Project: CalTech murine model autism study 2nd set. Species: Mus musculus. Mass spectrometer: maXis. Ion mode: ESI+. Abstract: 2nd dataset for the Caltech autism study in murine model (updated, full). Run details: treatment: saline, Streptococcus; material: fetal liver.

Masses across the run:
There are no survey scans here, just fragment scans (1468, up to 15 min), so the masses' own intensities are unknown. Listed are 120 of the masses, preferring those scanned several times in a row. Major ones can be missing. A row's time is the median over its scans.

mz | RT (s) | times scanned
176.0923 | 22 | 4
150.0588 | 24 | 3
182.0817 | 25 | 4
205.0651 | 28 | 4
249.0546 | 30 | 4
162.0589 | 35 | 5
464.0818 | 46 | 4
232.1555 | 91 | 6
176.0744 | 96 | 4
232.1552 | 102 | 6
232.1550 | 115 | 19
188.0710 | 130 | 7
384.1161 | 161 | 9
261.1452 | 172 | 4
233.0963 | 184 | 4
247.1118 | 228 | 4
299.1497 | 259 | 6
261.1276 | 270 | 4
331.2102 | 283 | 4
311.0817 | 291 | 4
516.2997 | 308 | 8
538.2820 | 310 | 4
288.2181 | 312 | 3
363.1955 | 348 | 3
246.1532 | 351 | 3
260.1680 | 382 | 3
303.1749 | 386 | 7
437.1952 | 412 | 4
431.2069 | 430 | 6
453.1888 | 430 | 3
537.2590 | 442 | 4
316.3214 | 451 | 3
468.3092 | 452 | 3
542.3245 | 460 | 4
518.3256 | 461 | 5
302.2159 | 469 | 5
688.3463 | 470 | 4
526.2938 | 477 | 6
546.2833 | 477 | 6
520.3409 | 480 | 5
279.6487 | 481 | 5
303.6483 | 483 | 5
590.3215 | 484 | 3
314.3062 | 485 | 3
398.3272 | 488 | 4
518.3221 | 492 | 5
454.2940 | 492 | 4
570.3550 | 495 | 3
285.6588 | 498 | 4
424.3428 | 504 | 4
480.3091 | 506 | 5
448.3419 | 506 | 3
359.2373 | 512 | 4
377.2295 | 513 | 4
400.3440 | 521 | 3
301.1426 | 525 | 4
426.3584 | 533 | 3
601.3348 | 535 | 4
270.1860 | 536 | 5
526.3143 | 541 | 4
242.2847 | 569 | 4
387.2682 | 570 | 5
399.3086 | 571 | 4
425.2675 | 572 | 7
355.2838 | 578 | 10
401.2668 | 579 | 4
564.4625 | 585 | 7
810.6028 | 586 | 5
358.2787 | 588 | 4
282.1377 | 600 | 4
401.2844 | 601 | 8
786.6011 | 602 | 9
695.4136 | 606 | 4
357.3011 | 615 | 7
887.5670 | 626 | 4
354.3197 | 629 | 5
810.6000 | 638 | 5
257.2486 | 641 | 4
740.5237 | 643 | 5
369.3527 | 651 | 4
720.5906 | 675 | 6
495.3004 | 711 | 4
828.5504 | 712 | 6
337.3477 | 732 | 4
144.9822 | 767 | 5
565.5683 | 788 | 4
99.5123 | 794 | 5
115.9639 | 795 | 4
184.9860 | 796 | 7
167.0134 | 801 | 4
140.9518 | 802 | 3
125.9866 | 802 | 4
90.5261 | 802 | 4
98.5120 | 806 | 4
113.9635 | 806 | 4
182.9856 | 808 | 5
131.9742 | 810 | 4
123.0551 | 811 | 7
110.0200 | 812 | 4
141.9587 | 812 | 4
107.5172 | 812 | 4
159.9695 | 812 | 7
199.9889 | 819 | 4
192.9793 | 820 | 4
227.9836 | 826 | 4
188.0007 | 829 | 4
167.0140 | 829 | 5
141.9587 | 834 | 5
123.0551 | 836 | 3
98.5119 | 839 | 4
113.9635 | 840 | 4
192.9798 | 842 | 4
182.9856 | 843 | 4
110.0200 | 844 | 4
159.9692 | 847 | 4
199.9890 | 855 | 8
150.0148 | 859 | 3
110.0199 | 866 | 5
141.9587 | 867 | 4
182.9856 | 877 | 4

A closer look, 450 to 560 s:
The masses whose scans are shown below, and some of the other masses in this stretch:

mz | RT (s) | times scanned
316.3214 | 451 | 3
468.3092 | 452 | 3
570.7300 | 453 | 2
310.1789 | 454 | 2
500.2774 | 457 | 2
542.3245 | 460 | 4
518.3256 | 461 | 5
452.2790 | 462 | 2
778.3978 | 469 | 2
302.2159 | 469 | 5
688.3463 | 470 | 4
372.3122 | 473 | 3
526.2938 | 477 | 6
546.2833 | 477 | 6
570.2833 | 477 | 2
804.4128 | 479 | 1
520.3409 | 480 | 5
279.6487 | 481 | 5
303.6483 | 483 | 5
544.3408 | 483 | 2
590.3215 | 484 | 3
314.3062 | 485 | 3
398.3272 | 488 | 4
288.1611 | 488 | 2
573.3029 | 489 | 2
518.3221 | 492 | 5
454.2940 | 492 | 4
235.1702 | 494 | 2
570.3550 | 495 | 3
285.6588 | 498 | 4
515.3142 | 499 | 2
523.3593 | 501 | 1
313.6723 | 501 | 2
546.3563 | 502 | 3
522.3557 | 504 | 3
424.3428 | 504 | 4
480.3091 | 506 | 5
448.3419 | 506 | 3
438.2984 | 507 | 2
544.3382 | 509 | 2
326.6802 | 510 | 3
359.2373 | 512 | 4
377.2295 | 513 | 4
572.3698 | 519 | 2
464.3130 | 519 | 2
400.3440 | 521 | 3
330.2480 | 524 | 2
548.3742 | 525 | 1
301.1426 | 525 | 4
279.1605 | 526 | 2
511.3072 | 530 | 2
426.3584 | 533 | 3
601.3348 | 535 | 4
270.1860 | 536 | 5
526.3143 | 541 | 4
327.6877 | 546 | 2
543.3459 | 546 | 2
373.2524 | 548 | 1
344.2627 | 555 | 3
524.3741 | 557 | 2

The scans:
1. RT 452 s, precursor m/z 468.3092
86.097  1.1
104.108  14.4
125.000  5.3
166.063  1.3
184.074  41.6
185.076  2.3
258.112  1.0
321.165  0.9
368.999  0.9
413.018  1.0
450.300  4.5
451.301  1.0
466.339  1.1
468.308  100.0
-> Level 3: LPC 14:0 | C22H46NO7P | [M+H]+.
Peak formulas, by exact mass:
125.000: C2H6O4P+
184.074: C5H15NO4P+
450.300: C22H45NO6P+ (H2O lost)
468.308: C22H47NO7P+ precursor

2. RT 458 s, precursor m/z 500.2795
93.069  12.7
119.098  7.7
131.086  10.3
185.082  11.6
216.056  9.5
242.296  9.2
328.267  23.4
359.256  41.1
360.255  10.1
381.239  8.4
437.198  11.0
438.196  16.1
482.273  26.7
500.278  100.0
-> Fragments are those of a lysophosphatidylethanolamine. Mass fits LPE 20:5, C25H42NO7P, as [M+H]+.
Peak formulas, by exact mass:
131.086: C10H11+
216.056: C9H13O4P+•
360.255: C22H34NO3+
381.239: C18H38O6P+
500.278: C25H43NO7P+ precursor

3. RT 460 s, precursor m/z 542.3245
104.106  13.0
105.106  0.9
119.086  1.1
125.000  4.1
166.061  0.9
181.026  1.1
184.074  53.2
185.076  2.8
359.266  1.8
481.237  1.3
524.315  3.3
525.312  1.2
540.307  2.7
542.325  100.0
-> Level 3: LPC 20:5 | C28H48NO7P | [M+H]+.
Peak formulas, by exact mass:
104.106: C5H14NO+
125.000: C2H6O4P+
184.074: C5H15NO4P+
524.315: C28H47NO6P+ (H2O lost)
542.325: C28H49NO7P+ precursor

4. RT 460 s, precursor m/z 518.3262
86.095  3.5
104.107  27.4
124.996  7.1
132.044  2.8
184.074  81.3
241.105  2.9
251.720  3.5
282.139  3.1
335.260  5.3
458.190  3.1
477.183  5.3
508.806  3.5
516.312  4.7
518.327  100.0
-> lysophosphatidylcholine; LPC 18:3; C26H48NO7P; [M+H]+. The chain is known only by its carbons and double bonds.
Peak formulas, by exact mass:
104.107: C5H14NO+
184.074: C5H15NO4P+
335.260: C21H35O3+
518.327: C26H49NO7P+ precursor

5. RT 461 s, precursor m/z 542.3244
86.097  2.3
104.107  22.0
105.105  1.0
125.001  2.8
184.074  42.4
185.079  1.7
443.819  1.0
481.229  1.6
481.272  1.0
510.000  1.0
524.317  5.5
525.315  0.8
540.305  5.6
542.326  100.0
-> Level 3: LPC 20:5 | C28H48NO7P | [M+H]+.
Peak formulas, by exact mass:
86.097: C5H12N+
104.107: C5H14NO+
184.074: C5H15NO4P+
524.317: C28H47NO6P+ (H2O lost)
542.326: C28H49NO7P+ precursor

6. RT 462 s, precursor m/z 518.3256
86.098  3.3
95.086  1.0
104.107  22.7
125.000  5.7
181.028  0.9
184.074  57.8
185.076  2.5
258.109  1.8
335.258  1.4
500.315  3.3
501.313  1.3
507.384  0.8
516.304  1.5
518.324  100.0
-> Lipid: LPC 18:3 (C26H48NO7P, [M+H]+).
Peak formulas, by exact mass:
104.107: C5H14NO+
125.000: C2H6O4P+
184.074: C5H15NO4P+
500.315: C26H47NO6P+ (H2O lost)
518.324: C26H49NO7P+ precursor

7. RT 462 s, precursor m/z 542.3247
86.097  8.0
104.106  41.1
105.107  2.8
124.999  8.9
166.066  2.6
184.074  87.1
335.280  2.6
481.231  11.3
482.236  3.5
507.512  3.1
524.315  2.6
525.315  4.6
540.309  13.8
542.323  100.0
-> LPC 20:5, C28H48NO7P, [M+H]+; lysophosphatidylcholine by its class-specific fragments.
Peak formulas, by exact mass:
86.097: C5H12N+
184.074: C5H15NO4P+
542.323: C28H49NO7P+ precursor

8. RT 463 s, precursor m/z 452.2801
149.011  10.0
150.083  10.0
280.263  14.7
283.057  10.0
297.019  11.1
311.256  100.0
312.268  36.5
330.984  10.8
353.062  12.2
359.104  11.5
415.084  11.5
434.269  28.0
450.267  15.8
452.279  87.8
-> Lipid: LPE 16:1 (C21H42NO7P, [M+H]+).
Peak formulas, by exact mass:
280.263: C18H34NO+
434.269: C21H41NO6P+ (H2O lost)
452.279: C21H43NO7P+ precursor

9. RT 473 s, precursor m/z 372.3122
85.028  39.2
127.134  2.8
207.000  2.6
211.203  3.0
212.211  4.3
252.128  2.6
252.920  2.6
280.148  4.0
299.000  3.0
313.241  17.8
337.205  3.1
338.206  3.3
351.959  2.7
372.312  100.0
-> Ion formula C21H42NO4+; adduct and structure open.
Peak formulas, by exact mass:
85.028: C4H5O2+
372.312: C21H42NO4+ precursor

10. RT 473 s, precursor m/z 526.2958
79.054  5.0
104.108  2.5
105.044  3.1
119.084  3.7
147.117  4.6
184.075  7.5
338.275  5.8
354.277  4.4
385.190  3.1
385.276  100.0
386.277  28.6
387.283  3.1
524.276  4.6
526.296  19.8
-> Ion formula C27H45NO7P+; adduct and structure open.
Peak formulas, by exact mass:
79.054: C6H7+
147.117: C11H15+
526.296: C27H45NO7P+ precursor

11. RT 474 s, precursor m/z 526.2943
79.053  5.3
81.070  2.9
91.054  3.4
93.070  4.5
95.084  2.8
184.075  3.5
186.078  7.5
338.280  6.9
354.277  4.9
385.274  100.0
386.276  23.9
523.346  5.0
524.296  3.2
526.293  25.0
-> LPE 22:6, C27H44NO7P, [M+H]+; lysophosphatidylethanolamine by its class-specific fragments.
Peak formulas, by exact mass:
93.070: C7H9+
385.274: C25H37O3+
526.293: C27H45NO7P+ precursor

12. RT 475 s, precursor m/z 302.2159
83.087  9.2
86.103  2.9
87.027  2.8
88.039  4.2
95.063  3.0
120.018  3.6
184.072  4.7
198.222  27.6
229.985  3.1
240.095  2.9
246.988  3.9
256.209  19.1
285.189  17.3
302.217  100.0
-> Ion formula C16H32NO2S+; adduct and structure open.
Peak formulas, by exact mass:
87.027: C4H7S+
88.039: C3H6NO2+
198.222: C13H28N+
256.209: C15H30NS+ (CH2O2 lost)
285.189: C16H29O2S+ (NH3 lost)
302.217: C16H32NO2S+ precursor

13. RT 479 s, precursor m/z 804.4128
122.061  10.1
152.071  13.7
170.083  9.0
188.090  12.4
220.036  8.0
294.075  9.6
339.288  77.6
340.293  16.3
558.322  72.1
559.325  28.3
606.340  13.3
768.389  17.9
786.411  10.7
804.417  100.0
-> Mass differences fit 2 H2O to 768.389. Fragments with one fitting formula: 152.071 C8H10NO2+, 122.061 C7H8NO+.

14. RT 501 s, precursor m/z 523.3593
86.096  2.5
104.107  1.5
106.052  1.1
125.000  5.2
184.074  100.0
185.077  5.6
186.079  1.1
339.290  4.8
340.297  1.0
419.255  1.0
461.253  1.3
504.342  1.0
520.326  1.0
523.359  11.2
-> Ion formula C26H53NO7P+; adduct and structure open. Class: Glycerophospholipids. What was isolated is the M+1 isotope of that ion.

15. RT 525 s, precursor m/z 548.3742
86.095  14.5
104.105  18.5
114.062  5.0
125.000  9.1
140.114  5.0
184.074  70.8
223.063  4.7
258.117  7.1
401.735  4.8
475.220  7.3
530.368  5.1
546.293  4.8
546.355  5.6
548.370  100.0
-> A weak lead: LPC 20:2, C28H54NO7P, [M+H]+.
Peak formulas, by exact mass:
125.000: C2H6O4P+
184.074: C5H15NO4P+
548.370: C28H55NO7P+ precursor

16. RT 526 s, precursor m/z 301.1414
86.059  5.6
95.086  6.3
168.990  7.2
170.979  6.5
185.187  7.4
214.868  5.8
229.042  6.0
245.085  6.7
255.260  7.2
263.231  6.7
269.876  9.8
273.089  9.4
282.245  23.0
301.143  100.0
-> Tentative composition C16H22NaO4+. This scan alone may not settle the call.

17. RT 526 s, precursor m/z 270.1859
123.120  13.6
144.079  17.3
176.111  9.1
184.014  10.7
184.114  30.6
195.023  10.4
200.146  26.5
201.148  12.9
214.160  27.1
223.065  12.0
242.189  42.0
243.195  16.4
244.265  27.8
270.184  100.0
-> Tentative composition C18H24NO+.

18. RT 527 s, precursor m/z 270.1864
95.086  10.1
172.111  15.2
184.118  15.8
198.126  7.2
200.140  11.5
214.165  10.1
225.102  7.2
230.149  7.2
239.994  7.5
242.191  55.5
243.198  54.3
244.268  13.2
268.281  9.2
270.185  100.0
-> Tentative composition C18H24NO+.

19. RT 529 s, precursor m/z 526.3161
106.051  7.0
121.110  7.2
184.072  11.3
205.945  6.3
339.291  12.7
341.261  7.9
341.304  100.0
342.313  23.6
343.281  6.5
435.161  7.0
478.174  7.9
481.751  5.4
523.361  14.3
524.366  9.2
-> Tentative composition C24H49NO9P+.
Peak formulas, by exact mass:
339.291: C21H39O3+
341.304: C21H41O3+

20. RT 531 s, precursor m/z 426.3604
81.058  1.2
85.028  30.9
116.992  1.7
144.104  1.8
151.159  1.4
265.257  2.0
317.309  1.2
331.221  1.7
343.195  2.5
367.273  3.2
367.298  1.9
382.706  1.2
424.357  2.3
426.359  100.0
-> Tentative composition C25H48NO4+.
Peak formulas, by exact mass:
85.028: C4H5O2+
426.359: C25H48NO4+ precursor

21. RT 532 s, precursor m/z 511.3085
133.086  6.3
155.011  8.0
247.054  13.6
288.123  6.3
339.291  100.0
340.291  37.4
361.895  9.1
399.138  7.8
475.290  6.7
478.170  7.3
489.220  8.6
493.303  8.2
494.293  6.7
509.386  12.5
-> Tentative composition C28H47O6S+.
Ranked candidates for C28H46O6S [M+H]+:
CCCCCCCCC=CCCCCCCCC(=O)OCC(O)COS(=O)(=O)c1ccc(C)cc1: 0.10
none of these: 0.90
Peak formulas, by exact mass:
339.291: C21H39O3+
475.290: C28H43O4S+ (2 H2O lost)

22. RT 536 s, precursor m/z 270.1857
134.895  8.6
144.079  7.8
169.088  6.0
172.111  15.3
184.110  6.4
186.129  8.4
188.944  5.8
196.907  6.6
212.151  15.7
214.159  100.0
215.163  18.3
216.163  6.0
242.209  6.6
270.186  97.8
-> C18H24NO+; most likely C18H23NO as [M+H]+. No structure assigned. This scan alone may not settle the call.
Peak formulas, by exact mass:
214.159: C15H20N+ (C3H4O lost)
270.186: C18H24NO+ precursor

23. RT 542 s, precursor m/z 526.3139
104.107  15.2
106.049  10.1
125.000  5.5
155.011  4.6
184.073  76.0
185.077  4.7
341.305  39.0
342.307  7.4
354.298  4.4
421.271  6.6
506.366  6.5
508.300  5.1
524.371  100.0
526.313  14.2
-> Ion formula C24H49NO9P+; adduct and structure open.
Peak formulas, by exact mass:
104.107: C5H14NO+
125.000: C2H6O4P+
155.011: C3H8O5P+
184.073: C5H15NO4P+
341.305: C21H41O3+
421.271: C21H42O6P+
526.313: C24H49NO9P+ precursor

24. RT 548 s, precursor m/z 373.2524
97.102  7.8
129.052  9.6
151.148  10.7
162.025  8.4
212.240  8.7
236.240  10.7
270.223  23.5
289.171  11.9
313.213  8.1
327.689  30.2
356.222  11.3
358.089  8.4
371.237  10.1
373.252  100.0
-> Fragments with one fitting formula: 151.148 C11H19+, 97.102 C7H13+.

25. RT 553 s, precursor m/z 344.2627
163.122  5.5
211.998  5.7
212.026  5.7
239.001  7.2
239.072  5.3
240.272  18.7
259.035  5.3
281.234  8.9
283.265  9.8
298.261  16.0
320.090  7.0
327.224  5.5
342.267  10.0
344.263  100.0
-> Tentative composition C19H38NO2S+. This scan alone may not settle the call.

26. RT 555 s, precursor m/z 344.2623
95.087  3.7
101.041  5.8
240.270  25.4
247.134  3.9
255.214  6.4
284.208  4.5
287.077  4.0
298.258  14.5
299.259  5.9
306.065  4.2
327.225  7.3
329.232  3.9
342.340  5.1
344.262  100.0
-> Tentative composition C19H38NO2S+. This scan alone may not settle the call.

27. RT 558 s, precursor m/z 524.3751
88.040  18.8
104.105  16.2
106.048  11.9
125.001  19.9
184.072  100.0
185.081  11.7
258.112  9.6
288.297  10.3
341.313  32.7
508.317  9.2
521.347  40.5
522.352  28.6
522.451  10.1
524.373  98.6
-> Ion formula C26H55NO7P+; adduct and structure open. This scan alone may not settle the call.

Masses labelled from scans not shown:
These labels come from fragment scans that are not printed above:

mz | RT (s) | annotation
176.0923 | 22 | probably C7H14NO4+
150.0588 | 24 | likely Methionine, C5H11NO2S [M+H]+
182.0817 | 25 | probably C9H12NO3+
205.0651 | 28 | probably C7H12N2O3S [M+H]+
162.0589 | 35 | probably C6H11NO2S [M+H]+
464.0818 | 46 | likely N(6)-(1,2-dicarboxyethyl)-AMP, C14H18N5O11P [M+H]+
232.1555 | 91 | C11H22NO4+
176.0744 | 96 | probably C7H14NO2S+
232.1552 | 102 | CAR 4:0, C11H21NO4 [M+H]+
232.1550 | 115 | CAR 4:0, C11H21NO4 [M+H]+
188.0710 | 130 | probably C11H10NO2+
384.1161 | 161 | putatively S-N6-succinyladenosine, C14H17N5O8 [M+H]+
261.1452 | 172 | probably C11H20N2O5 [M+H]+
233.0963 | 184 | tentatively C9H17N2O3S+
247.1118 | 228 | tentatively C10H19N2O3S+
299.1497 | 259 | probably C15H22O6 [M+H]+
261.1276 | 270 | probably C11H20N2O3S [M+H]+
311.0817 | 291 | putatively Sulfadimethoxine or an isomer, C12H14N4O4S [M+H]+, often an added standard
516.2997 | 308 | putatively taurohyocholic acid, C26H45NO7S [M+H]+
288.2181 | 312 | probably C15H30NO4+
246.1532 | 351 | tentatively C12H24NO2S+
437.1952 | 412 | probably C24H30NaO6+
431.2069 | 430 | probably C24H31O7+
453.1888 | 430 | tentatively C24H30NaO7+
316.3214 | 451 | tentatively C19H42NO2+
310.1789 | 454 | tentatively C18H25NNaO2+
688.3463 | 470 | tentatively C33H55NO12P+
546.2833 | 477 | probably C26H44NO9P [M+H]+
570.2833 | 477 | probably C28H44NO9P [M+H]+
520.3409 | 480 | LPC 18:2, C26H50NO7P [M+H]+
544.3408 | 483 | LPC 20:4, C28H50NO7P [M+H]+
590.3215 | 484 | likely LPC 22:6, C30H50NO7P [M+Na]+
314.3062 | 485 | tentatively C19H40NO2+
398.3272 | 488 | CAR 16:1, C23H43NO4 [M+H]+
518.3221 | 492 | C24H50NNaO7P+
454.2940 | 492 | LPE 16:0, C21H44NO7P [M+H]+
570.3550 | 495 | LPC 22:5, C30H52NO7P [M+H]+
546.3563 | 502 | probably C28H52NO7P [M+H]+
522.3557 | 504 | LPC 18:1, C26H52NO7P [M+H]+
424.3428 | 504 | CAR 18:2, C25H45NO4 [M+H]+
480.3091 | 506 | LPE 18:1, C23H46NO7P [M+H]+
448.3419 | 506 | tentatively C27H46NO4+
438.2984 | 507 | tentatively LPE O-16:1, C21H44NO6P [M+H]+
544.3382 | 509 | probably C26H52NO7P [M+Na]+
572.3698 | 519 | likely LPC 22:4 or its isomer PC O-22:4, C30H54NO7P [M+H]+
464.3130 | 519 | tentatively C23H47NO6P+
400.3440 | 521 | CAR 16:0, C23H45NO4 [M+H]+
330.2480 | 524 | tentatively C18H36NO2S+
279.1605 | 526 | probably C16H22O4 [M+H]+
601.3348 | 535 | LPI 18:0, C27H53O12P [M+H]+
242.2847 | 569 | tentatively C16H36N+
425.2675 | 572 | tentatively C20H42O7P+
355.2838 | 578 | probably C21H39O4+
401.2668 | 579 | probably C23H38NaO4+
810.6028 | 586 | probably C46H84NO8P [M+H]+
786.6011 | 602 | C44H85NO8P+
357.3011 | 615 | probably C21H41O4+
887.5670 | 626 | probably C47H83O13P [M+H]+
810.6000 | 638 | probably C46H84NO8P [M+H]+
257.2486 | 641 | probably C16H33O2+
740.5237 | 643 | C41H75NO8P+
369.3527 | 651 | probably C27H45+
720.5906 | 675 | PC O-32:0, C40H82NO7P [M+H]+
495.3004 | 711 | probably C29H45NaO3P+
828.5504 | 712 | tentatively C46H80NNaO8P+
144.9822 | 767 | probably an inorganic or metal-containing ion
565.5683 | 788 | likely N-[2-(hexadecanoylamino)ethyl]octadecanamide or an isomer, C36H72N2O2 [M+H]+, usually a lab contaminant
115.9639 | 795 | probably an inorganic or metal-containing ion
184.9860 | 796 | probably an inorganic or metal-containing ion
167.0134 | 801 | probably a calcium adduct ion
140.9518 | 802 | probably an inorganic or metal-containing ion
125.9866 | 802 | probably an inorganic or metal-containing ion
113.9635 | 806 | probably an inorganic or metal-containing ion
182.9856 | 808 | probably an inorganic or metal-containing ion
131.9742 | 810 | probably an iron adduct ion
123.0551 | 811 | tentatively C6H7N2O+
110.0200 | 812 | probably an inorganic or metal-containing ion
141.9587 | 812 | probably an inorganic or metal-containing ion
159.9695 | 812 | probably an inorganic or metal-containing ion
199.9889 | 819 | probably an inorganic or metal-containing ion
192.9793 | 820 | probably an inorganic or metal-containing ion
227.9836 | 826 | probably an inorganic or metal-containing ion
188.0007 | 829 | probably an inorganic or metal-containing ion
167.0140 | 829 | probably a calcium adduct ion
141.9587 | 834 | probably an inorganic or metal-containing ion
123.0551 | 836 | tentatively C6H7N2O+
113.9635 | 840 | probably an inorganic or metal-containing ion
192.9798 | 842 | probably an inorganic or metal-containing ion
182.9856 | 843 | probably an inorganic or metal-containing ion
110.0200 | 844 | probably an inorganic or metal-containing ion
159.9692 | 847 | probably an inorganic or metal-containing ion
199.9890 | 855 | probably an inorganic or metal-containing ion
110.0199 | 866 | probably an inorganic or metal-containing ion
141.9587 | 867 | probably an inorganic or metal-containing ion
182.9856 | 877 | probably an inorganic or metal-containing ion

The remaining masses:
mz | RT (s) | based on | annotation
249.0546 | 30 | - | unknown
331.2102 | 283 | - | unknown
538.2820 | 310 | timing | probably [M+Na]+ of the molecule that gives 516.2997 (putatively taurohyocholic acid)
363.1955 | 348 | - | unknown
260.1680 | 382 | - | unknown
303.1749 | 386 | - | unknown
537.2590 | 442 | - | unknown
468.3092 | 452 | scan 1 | LPC 14:0, C22H46NO7P [M+H]+
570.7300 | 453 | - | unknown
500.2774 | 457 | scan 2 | LPE 20:5, C25H42NO7P [M+H]+
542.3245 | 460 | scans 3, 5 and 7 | LPC 20:5, C28H48NO7P [M+H]+
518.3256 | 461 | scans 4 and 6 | LPC 18:3, C26H48NO7P [M+H]+
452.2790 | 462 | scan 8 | LPE 16:1, C21H42NO7P [M+H]+
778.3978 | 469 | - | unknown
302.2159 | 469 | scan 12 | C16H32NO2S+
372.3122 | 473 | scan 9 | C21H42NO4+
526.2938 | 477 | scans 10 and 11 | LPE 22:6, C27H44NO7P [M+H]+
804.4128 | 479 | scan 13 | unknown
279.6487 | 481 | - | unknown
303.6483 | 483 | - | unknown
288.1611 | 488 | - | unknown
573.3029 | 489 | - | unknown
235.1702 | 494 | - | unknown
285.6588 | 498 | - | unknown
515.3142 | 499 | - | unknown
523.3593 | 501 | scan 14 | perhaps an isotope peak of C26H53NO7P+
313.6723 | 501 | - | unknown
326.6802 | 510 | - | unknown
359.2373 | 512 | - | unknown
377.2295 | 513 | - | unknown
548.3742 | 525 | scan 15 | tentatively LPC 20:2, C28H54NO7P [M+H]+
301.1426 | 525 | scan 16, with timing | probably [M+Na]+ of the molecule that gives 279.1605 (C16H22O4)
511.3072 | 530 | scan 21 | tentatively C28H47O6S+
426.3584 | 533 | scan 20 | tentatively C25H48NO4+
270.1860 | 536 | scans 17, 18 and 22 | probably C18H23NO [M+H]+
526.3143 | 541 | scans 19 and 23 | tentatively C24H49NO9P+
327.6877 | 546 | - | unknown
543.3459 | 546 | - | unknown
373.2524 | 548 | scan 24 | unknown
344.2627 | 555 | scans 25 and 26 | tentatively C19H38NO2S+
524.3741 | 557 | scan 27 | probably C26H55NO7P+
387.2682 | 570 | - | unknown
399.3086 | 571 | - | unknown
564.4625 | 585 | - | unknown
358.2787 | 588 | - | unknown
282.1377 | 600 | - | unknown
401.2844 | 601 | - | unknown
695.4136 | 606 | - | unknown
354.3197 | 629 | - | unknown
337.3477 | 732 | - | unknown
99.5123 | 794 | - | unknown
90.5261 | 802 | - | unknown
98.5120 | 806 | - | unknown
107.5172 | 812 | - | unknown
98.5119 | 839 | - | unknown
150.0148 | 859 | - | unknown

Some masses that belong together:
- At 308 s, 2 masses probably come from one molecule, putatively taurohyocholic acid (C26H45NO7S): 516.2997 [M+H]+ and 538.2820 [M+Na]+.
- At 526 s, 2 masses probably come from one molecule, C16H22O4: 279.1605 [M+H]+ and 301.1426 [M+Na]+.